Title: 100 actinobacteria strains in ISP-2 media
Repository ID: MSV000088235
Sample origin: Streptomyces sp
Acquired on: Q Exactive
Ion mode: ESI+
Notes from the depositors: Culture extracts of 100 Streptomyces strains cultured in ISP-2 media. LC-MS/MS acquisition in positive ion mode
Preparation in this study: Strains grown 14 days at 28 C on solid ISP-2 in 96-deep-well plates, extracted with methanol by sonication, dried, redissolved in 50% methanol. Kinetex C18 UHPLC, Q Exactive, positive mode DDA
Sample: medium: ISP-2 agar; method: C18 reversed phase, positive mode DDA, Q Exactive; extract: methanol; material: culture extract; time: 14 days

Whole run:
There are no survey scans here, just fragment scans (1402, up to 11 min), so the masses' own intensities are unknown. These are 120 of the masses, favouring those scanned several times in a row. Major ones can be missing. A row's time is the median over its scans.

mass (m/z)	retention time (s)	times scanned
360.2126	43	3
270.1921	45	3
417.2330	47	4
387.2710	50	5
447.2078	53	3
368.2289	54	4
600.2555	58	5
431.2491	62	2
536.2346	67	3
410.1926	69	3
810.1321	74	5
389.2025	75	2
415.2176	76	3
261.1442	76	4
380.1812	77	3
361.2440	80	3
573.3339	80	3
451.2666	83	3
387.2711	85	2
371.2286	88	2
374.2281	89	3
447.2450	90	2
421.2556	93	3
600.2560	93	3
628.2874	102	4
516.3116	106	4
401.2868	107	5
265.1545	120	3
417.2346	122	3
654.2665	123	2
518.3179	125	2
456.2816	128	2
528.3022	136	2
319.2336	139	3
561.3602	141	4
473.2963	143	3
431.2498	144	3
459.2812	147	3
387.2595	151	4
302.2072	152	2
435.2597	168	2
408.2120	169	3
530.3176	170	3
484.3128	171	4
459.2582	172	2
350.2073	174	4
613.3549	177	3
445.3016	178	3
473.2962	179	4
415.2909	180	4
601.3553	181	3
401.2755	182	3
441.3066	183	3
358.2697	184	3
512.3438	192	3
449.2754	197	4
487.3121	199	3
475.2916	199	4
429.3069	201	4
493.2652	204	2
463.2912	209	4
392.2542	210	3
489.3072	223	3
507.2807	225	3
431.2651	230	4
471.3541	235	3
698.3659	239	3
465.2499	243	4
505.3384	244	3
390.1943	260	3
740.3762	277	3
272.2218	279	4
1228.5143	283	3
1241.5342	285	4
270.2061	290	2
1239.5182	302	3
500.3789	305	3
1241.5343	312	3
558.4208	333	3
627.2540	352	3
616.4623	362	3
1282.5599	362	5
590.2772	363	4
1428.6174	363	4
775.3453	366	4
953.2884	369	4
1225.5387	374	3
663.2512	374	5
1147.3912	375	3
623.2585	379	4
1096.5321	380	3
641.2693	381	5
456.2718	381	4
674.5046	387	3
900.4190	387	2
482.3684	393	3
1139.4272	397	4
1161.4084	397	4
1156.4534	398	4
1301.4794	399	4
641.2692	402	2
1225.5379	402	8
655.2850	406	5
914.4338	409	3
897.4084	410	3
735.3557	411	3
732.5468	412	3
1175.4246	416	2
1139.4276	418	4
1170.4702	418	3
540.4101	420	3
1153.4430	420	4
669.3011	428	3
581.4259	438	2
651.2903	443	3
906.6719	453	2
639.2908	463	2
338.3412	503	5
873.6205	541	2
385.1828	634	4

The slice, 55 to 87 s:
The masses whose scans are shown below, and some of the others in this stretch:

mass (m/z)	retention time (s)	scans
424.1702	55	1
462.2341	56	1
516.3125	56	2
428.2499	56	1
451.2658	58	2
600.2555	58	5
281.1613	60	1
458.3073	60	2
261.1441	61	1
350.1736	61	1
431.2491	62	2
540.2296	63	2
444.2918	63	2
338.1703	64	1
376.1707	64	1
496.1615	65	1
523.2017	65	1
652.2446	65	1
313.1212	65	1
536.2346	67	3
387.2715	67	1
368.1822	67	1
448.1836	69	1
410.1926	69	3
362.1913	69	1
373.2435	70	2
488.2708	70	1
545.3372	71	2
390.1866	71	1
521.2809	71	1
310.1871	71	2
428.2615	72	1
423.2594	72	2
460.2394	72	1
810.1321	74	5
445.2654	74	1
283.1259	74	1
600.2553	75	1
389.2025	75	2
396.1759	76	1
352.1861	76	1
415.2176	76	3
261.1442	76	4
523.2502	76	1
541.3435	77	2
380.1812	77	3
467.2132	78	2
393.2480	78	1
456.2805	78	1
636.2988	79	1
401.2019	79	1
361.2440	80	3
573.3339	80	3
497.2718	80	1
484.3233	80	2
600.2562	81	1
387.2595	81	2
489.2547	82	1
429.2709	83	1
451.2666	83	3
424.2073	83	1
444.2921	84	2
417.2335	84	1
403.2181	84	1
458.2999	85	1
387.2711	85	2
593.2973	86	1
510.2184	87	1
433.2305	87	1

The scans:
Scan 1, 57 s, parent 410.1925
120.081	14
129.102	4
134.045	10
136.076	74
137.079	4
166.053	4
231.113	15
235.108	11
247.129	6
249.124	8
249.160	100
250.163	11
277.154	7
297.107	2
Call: By mass alone: 120.081 C8H10N+. Formula candidates: C19H28N3O7+, score 0.35. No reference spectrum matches.

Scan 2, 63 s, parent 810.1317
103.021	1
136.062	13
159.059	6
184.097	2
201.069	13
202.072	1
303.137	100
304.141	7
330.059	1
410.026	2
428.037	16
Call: Fragment formulas: 159.059 C6H11N2OS+, 136.062 C5H6N5+. Acetyl-CoA, C23H38N7O17P3S, [M+H]+, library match (level 2). SMILES CC(=O)SCCNC(=O)CCNC(=O)C(O)C(C)(C)COP(=O)(O)OP(=O)(O)OCC1OC(n2cnc3c(N)ncnc32)C(O)C1OP(=O)(O)O Stereochemistry is not determined. Class: Lipids and lipid-like molecules / Fatty Acyls.

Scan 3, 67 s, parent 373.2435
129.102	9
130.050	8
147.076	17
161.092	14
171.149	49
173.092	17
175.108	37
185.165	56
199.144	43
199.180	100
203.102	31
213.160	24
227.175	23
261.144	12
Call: By mass alone: 173.092 C7H13N2O3+, 161.092 C6H13N2O3+, 147.076 C5H11N2O3+, 130.050 C5H8NO3+. Formula candidates: C17H33N4O5+, score 0.13. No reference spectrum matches.

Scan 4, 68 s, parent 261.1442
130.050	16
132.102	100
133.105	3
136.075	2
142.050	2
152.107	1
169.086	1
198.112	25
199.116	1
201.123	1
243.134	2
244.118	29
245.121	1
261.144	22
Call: Assigned ions: 244.118 C11H18NO5+, 132.102 C6H14NO2+. The ion is C11H21N2O5+. Class: Carboxylic acids and derivatives.

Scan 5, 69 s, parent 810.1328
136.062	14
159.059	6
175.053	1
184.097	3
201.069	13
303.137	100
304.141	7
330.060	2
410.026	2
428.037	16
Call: Fragments: 159.059 C6H11N2OS+, 136.062 C5H6N5+. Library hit: Acetyl-CoA; C23H38N7O17P3S; [M+H]+; O(CC1OC(n2cnc3c(N)ncnc32)C(O)C1OP(=O)(O)O)P(=O)(O)OP(=O)(O)OCC(C)(C)C(O)C(=O)NCCC(=O)NCCSC(C)=O. Isomers are not excluded. Belongs to Lipids and lipid-like molecules / Fatty Acyls.

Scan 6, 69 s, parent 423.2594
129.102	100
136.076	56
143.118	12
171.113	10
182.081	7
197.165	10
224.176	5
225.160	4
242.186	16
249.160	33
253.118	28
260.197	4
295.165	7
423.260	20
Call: Assigned product ions: 253.118 C12H17N2O4+, 249.160 C14H21N2O2+, 242.186 C12H24N3O2+, 143.118 C7H15N2O+, 136.076 C8H10NO+, 129.102 C6H13N2O+. Tentatively Lys-Tyr-Leu, CC(C)CC(NC(=O)C(Cc1ccc(O)cc1)NC(=O)C(N)CCCCN)C(=O)O or a related isomer (C21H34N4O5, [M+H]+). Class: Polypeptides.

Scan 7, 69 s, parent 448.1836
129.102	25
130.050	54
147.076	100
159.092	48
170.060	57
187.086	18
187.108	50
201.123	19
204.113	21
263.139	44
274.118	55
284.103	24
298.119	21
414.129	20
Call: Fragments: 274.118 C14H16N3O3+, 170.060 C11H8NO+, 147.076 C5H11N2O3+. Best ion formula, uncertain: C20H26N5O7+.
Structure candidates for C20H25N5O7 [M+H]+, most likely first:
  NC(=O)CCC(NC(=O)C(CC(=O)O)NC(=O)C(N)Cc1c[nH]c2ccccc12)C(=O)O (0.20)
  NC(=O)CCC(NC(=O)C(Cc1c[nH]c2ccccc12)NC(=O)C(N)CC(=O)O)C(=O)O (0.08)
  something else (0.72)

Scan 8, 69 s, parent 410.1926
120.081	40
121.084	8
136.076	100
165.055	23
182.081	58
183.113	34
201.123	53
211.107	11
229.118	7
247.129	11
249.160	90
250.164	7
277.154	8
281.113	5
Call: Fragment formulas: 249.160 C14H21N2O2+, 201.123 C9H17N2O3+, 182.081 C9H12NO3+, 136.076 C8H10NO+. Ion C19H28N3O7+, likely [M+H]+ of C19H27N3O7; structure open. Class: Polypeptides.
Structure candidates for C19H27N3O7 [M+H]+, most likely first:
  Leu-Asp-Tyr, CC(C)CC(N)C(=O)NC(CC(=O)O)C(=O)NC(Cc1ccc(O)cc1)C(=O)O (0.05)
  Asp-Leu-Tyr, CC(C)CC(NC(=O)C(N)CC(=O)O)C(=O)NC(Cc1ccc(O)cc1)C(=O)O (0.04)
  Glu-Val-Tyr, CC(C)C(NC(=O)C(N)CCC(=O)O)C(=O)NC(Cc1ccc(O)cc1)C(=O)O (0.03)
  something else (0.88)

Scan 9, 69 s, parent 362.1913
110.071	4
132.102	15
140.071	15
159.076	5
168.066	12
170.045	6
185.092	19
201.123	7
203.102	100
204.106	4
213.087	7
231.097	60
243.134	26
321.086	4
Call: Fragments: 231.097 C9H15N2O5+, 203.102 C8H15N2O4+. Ion C15H28N3O7+, likely [M+H]+ of C15H27N3O7; structure open.

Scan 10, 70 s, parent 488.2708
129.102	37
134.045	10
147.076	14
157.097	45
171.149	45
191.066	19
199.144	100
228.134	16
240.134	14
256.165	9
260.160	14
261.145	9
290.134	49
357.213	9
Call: Best ion formula, uncertain: C21H38N5O8+. The call may need more than this one scan.

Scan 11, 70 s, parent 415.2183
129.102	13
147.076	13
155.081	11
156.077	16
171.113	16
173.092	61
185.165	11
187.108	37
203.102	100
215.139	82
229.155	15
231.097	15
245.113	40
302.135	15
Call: Assigned product ions: 215.139 C10H19N2O3+, 203.102 C8H15N2O4+. Best ion formula, uncertain: C18H31N4O7+.

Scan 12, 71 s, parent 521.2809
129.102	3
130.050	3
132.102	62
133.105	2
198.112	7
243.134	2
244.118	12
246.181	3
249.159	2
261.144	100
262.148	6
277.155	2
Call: Fragments: 261.144 C11H21N2O5+, 244.118 C11H18NO5+, 198.112 C10H16NO3+, 132.102 C6H14NO2+. The ion is C22H41N4O10+. Class: Carboxylic acids and derivatives.

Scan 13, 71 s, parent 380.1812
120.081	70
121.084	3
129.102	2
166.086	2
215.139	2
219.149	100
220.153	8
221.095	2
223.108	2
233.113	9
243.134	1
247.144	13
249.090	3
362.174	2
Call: Ion C18H26N3O6+, likely [M+H]+ of C18H25N3O6; structure open. Class: Polypeptides.
Structure candidates for C18H25N3O6 [M+H]+, most likely first:
  Phe-Val-Asp, CC(C)C(NC(=O)C(N)Cc1ccccc1)C(=O)NC(CC(=O)O)C(=O)O (0.19)
  Val-Phe-Asp, CC(C)C(N)C(=O)NC(Cc1ccccc1)C(=O)NC(CC(=O)O)C(=O)O (0.03)
  something else (0.78)

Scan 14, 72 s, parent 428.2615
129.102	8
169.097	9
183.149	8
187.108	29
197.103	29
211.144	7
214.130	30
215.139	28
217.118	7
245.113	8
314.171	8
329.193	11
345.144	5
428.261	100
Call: Formula: undetermined. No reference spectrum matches.

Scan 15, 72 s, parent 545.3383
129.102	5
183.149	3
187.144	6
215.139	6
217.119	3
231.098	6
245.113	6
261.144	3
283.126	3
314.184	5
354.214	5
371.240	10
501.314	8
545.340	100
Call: Formula: undetermined. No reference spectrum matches.

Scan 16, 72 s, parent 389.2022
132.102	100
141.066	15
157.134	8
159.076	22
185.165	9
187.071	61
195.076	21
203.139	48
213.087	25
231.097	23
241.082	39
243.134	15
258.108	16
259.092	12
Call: Assigned product ions: 241.082 C10H13N2O5+, 203.139 C9H19N2O3+, 187.071 C7H11N2O4+, 132.102 C6H14NO2+. Ion C16H29N4O7+, likely [M+H]+ of C16H28N4O7; structure open.
Structure candidates for C16H28N4O7 [M+H]+, most likely first:
  CC(C)CC(NC(=O)C(C)NC(=O)C(CCC(=O)O)NC(=O)CN)C(=O)O (in silico) (0.10)
  CCC(C)C(NC(=O)C(C)NC(=O)C(CCC(=O)O)NC(=O)CN)C(=O)O (in silico) (0.03)
  something else (0.87)

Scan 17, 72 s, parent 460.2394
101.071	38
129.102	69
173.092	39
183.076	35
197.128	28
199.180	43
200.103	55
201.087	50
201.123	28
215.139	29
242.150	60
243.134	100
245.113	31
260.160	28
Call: Peaks explained: 243.134 C11H19N2O4+, 242.150 C11H20N3O3+, 129.102 C6H13N2O+. Best ion formula, uncertain: C19H34N5O8+.

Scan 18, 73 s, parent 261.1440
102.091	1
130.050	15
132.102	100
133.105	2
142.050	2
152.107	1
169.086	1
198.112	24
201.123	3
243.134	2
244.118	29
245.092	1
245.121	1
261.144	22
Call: Peaks explained: 244.118 C11H18NO5+, 132.102 C6H14NO2+. The ion is C11H21N2O5+. Class: Carboxylic acids and derivatives.

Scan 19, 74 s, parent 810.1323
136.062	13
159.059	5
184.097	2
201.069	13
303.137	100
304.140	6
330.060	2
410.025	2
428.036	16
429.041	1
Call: Diagnostic: 136.062 protonated adenine. Level 2: Acetyl-CoA | C23H38N7O17P3S | [M+H]+ | CC(=O)SCCNC(=O)CCNC(=O)C(O)C(C)(C)COP(=O)(O)OP(=O)(O)OCC1OC(n2cnc3c(N)ncnc32)C(O)C1OP(=O)(O)O. (Fatty Acyls)

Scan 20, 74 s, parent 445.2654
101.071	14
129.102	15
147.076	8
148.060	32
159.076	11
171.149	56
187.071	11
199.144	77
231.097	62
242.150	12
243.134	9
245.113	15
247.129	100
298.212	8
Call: Assigned product ions: 247.129 C10H19N2O5+, 231.097 C9H15N2O5+, 199.144 C10H19N2O2+, 171.149 C9H19N2O+. Ion C20H37N4O7+, likely [M+H]+ of C20H36N4O7; structure open. Class: Polypeptides.
Structure candidates for C20H36N4O7 [M+H]+, most likely first:
  CC(C)C(N)C(=O)NC(C(=O)NC(C(=O)NC(CCC(=O)O)C(=O)O)C(C)C)C(C)C (in silico) (0.09)
  CCC(C)C(NC(=O)C(NC(=O)C(N)C(C)C)C(C)C)C(=O)NC(CC(=O)O)C(=O)O (0.03)
  something else (0.88)

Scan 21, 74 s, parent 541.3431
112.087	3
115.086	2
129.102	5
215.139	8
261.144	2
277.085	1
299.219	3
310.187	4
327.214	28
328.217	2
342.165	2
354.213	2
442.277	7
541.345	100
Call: By mass alone: 115.086 C5H11N2O+, 112.087 C5H10N3+. Formula: undetermined. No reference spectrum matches.

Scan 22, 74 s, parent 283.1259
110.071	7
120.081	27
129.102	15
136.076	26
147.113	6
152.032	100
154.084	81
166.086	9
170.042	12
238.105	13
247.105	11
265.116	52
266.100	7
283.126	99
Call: Neutral losses: H2O to 265.116, 2 H2O to 247.105, CH3NO to 238.105, C5H7NO3 to 154.084. Assigned ions: 265.116 C11H18N2NaO4+, 154.084 C6H13NNaO2+, 152.032 C5H7NNaO3+. Tentatively gamma-Glutamylleucine, CC(C)CC(NC(=O)CCC(N)C(=O)O)C(=O)O or a related isomer (C11H20N2O5, [M+Na]+). Class: Carboxylic acids and derivatives.
Structure candidates for C11H20N2O5 [M+Na]+, most likely first:
  gamma-Glutamylleucine, CC(C)CC(NC(=O)CCC(N)C(=O)O)C(=O)O (0.14)
  gamma-Glu-Ile, CCC(C)C(NC(=O)CCC(N)C(=O)O)C(=O)O (0.05)
  something else (0.81)

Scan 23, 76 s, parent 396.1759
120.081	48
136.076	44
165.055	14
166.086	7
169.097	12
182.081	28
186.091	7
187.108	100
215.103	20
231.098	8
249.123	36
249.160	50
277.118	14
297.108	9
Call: Peaks explained: 249.160 C14H21N2O2+, 249.123 C13H17N2O3+, 187.108 C8H15N2O3+, 182.081 C9H12NO3+, 136.076 C8H10NO+, 120.081 C8H10N+. Tentatively Val-Asp-Tyr, CC(C)C(N)C(=O)NC(CC(=O)O)C(=O)NC(Cc1ccc(O)cc1)C(=O)O or a related isomer (C18H25N3O7, [M+H]+). Class: Polypeptides.
Structure candidates for C18H25N3O7 [M+H]+, most likely first:
  Val-Asp-Tyr, CC(C)C(N)C(=O)NC(CC(=O)O)C(=O)NC(Cc1ccc(O)cc1)C(=O)O (0.18)
  something else (0.82)

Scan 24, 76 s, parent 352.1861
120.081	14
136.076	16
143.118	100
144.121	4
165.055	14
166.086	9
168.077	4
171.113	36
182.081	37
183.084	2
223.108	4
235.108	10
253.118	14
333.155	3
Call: Assigned product ions: 182.081 C9H12NO3+, 143.118 C7H15N2O+. Ion C17H26N3O5+, likely [M+H]+ of C17H25N3O5; structure open.

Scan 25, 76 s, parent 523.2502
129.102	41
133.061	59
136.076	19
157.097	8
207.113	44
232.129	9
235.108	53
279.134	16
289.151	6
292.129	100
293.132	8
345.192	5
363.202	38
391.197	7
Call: Assigned product ions: 292.129 C14H18N3O4+, 235.108 C12H15N2O3+, 207.113 C11H15N2O2+, 133.061 C4H9N2O3+. Best ion formula, uncertain: C23H35N6O8+.

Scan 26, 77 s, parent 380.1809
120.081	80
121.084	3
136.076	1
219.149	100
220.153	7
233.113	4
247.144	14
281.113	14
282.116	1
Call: Peaks explained: 281.113 C13H17N2O5+, 219.149 C13H19N2O+, 120.081 C8H10N+. Ion C18H26N3O6+, likely [M+H]+ of C18H25N3O6; structure open. Class: Polypeptides.
Structure candidates for C18H25N3O6 [M+H]+, most likely first:
  Phe-Val-Asp, CC(C)C(NC(=O)C(N)Cc1ccccc1)C(=O)NC(CC(=O)O)C(=O)O (0.19)
  Val-Phe-Asp, CC(C)C(N)C(=O)NC(Cc1ccccc1)C(=O)NC(CC(=O)O)C(=O)O (0.03)
  something else (0.78)

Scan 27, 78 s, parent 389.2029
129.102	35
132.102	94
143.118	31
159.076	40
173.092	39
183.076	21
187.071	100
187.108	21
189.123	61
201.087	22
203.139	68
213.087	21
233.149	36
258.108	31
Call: Assigned ions: 187.071 C7H11N2O4+, 132.102 C6H14NO2+. Ion C16H29N4O7+, likely [M+H]+ of C16H28N4O7; structure open.

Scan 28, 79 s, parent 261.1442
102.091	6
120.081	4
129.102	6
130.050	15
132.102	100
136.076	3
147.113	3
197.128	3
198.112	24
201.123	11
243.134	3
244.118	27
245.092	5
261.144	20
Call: Elutes with scan 22, and the two masses fit one molecule, C11H20N2O5, as [M+Na]+ there and [M+H]+ here. The ion is then C11H21N2O5+.

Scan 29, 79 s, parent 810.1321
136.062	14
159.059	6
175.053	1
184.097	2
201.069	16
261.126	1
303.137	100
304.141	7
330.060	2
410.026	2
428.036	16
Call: Assigned ions: 159.059 C6H11N2OS+, 136.062 C5H6N5+. C23H38N7O17P3S, seen as [M+H]+. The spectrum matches Acetyl-CoA, CC(=O)SCCNC(=O)CCNC(=O)C(O)C(C)(C)COP(=O)(O)OP(=O)(O)OCC1OC(n2cnc3c(N)ncnc32)C(O)C1OP(=O)(O)O (MSI level 2). Compound class: Fatty Acyls.

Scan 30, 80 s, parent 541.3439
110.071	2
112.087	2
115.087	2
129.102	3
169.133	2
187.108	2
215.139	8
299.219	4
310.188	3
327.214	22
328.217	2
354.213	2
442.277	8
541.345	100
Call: Peaks explained: 442.277 C19H36N7O5+, 327.214 C14H27N6O3+, 310.188 C14H24N5O3+, 299.219 C13H27N6O2+, 215.139 C10H19N2O3+, 129.102 C6H13N2O+. Best formula C24H44N8O6 as [M+H]+; not identified further.

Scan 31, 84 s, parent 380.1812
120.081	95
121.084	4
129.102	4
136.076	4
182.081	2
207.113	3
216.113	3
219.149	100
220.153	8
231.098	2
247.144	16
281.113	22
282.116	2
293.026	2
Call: Peaks explained: 281.113 C13H17N2O5+, 247.144 C14H19N2O2+, 219.149 C13H19N2O+, 129.102 C6H13N2O+, 120.081 C8H10N+. Ion C18H26N3O6+, likely [M+H]+ of C18H25N3O6; structure open. Class: Polypeptides.
Structure candidates for C18H25N3O6 [M+H]+, most likely first:
  Phe-Val-Asp, CC(C)C(NC(=O)C(N)Cc1ccccc1)C(=O)NC(CC(=O)O)C(=O)O (0.19)
  Val-Phe-Asp, CC(C)C(N)C(=O)NC(Cc1ccccc1)C(=O)NC(CC(=O)O)C(=O)O (0.03)
  something else (0.78)

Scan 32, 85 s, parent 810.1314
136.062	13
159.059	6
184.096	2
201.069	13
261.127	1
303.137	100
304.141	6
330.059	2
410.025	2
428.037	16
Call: Marker ions: 136.062 protonated adenine. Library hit: Acetyl-CoA; C23H38N7O17P3S; [M+H]+; CC(=O)SCCNC(=O)CCNC(=O)C(O)C(C)(C)COP(=O)(O)OP(=O)(O)OCC1OC(n2cnc3c(N)ncnc32)C(O)C1OP(=O)(O)O. Compound class: Lipids and lipid-like molecules / Fatty Acyls.

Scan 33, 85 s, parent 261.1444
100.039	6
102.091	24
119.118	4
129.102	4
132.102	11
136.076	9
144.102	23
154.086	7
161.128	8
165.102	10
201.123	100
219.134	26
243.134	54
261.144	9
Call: Appears at about the same time as scan 22, and the two masses fit one molecule, C11H20N2O5, as [M+Na]+ there and [M+H]+ here. That would make the ion C11H21N2O5+.

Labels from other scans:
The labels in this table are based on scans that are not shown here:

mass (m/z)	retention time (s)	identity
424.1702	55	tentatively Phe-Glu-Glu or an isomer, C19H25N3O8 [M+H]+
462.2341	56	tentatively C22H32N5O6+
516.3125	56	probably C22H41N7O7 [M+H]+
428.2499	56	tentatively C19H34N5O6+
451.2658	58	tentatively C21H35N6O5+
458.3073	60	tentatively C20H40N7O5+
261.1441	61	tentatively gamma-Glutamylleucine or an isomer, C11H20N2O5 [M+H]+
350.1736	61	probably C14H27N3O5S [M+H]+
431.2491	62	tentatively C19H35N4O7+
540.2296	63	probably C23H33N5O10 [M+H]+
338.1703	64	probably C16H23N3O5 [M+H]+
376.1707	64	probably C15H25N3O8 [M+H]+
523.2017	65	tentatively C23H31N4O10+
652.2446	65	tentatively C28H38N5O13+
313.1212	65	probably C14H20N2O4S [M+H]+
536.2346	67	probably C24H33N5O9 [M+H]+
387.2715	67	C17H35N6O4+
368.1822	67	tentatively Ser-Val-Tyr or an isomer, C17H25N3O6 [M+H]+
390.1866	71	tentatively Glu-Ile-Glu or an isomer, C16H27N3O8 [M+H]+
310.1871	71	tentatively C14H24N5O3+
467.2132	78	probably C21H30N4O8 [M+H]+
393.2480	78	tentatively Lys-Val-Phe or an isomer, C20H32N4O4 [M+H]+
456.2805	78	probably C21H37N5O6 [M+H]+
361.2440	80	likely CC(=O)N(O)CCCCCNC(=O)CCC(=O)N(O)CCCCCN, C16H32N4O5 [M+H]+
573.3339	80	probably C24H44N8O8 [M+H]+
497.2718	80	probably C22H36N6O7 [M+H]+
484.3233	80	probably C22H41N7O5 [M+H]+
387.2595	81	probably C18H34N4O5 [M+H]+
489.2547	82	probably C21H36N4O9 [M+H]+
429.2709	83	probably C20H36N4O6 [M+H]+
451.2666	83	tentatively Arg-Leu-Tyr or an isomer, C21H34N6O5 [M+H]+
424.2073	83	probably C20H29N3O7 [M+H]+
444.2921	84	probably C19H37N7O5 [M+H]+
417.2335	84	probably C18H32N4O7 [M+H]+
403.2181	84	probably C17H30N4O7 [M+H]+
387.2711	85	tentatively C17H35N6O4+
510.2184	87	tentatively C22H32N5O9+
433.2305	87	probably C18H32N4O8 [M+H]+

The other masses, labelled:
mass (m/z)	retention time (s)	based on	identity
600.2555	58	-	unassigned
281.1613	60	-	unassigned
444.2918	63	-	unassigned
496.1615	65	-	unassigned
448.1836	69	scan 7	tentatively C20H26N5O7+
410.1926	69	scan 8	probably C19H27N3O7 [M+H]+
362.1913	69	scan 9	probably C15H27N3O7 [M+H]+
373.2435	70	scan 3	unassigned
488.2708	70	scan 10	tentatively C21H38N5O8+
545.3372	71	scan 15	unassigned
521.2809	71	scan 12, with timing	probably [2M+H]+ of the molecule that gives 283.1259 (tentatively gamma-Glutamylleucine or an isomer)
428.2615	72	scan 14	unassigned
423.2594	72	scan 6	tentatively Lys-Tyr-Leu or an isomer, C21H34N4O5 [M+H]+
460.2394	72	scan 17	tentatively C19H34N5O8+
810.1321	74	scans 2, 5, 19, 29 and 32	putatively Acetyl-CoA, C23H38N7O17P3S [M+H]+
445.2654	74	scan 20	probably C20H36N4O7 [M+H]+
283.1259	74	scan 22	tentatively gamma-Glutamylleucine or an isomer, C11H20N2O5 [M+Na]+
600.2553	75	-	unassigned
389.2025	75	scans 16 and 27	probably C16H28N4O7 [M+H]+
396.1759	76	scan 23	tentatively Val-Asp-Tyr or an isomer, C18H25N3O7 [M+H]+
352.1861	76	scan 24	probably C17H25N3O5 [M+H]+
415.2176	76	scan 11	tentatively C18H31N4O7+
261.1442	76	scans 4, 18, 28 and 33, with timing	probably [M+H]+ of the molecule that gives 283.1259 (tentatively gamma-Glutamylleucine or an isomer)
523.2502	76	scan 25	tentatively C23H35N6O8+
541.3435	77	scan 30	probably C24H44N8O6 [M+H]+
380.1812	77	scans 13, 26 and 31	probably C18H25N3O6 [M+H]+
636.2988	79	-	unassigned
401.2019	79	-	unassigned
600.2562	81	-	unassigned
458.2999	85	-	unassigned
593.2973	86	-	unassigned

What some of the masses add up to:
- At 74 s, 3 masses probably come from one molecule, tentatively gamma-Glutamylleucine or an isomer (C11H20N2O5): 283.1259 [M+Na]+, 261.1442 [M+H]+ and 521.2809 [2M+H]+.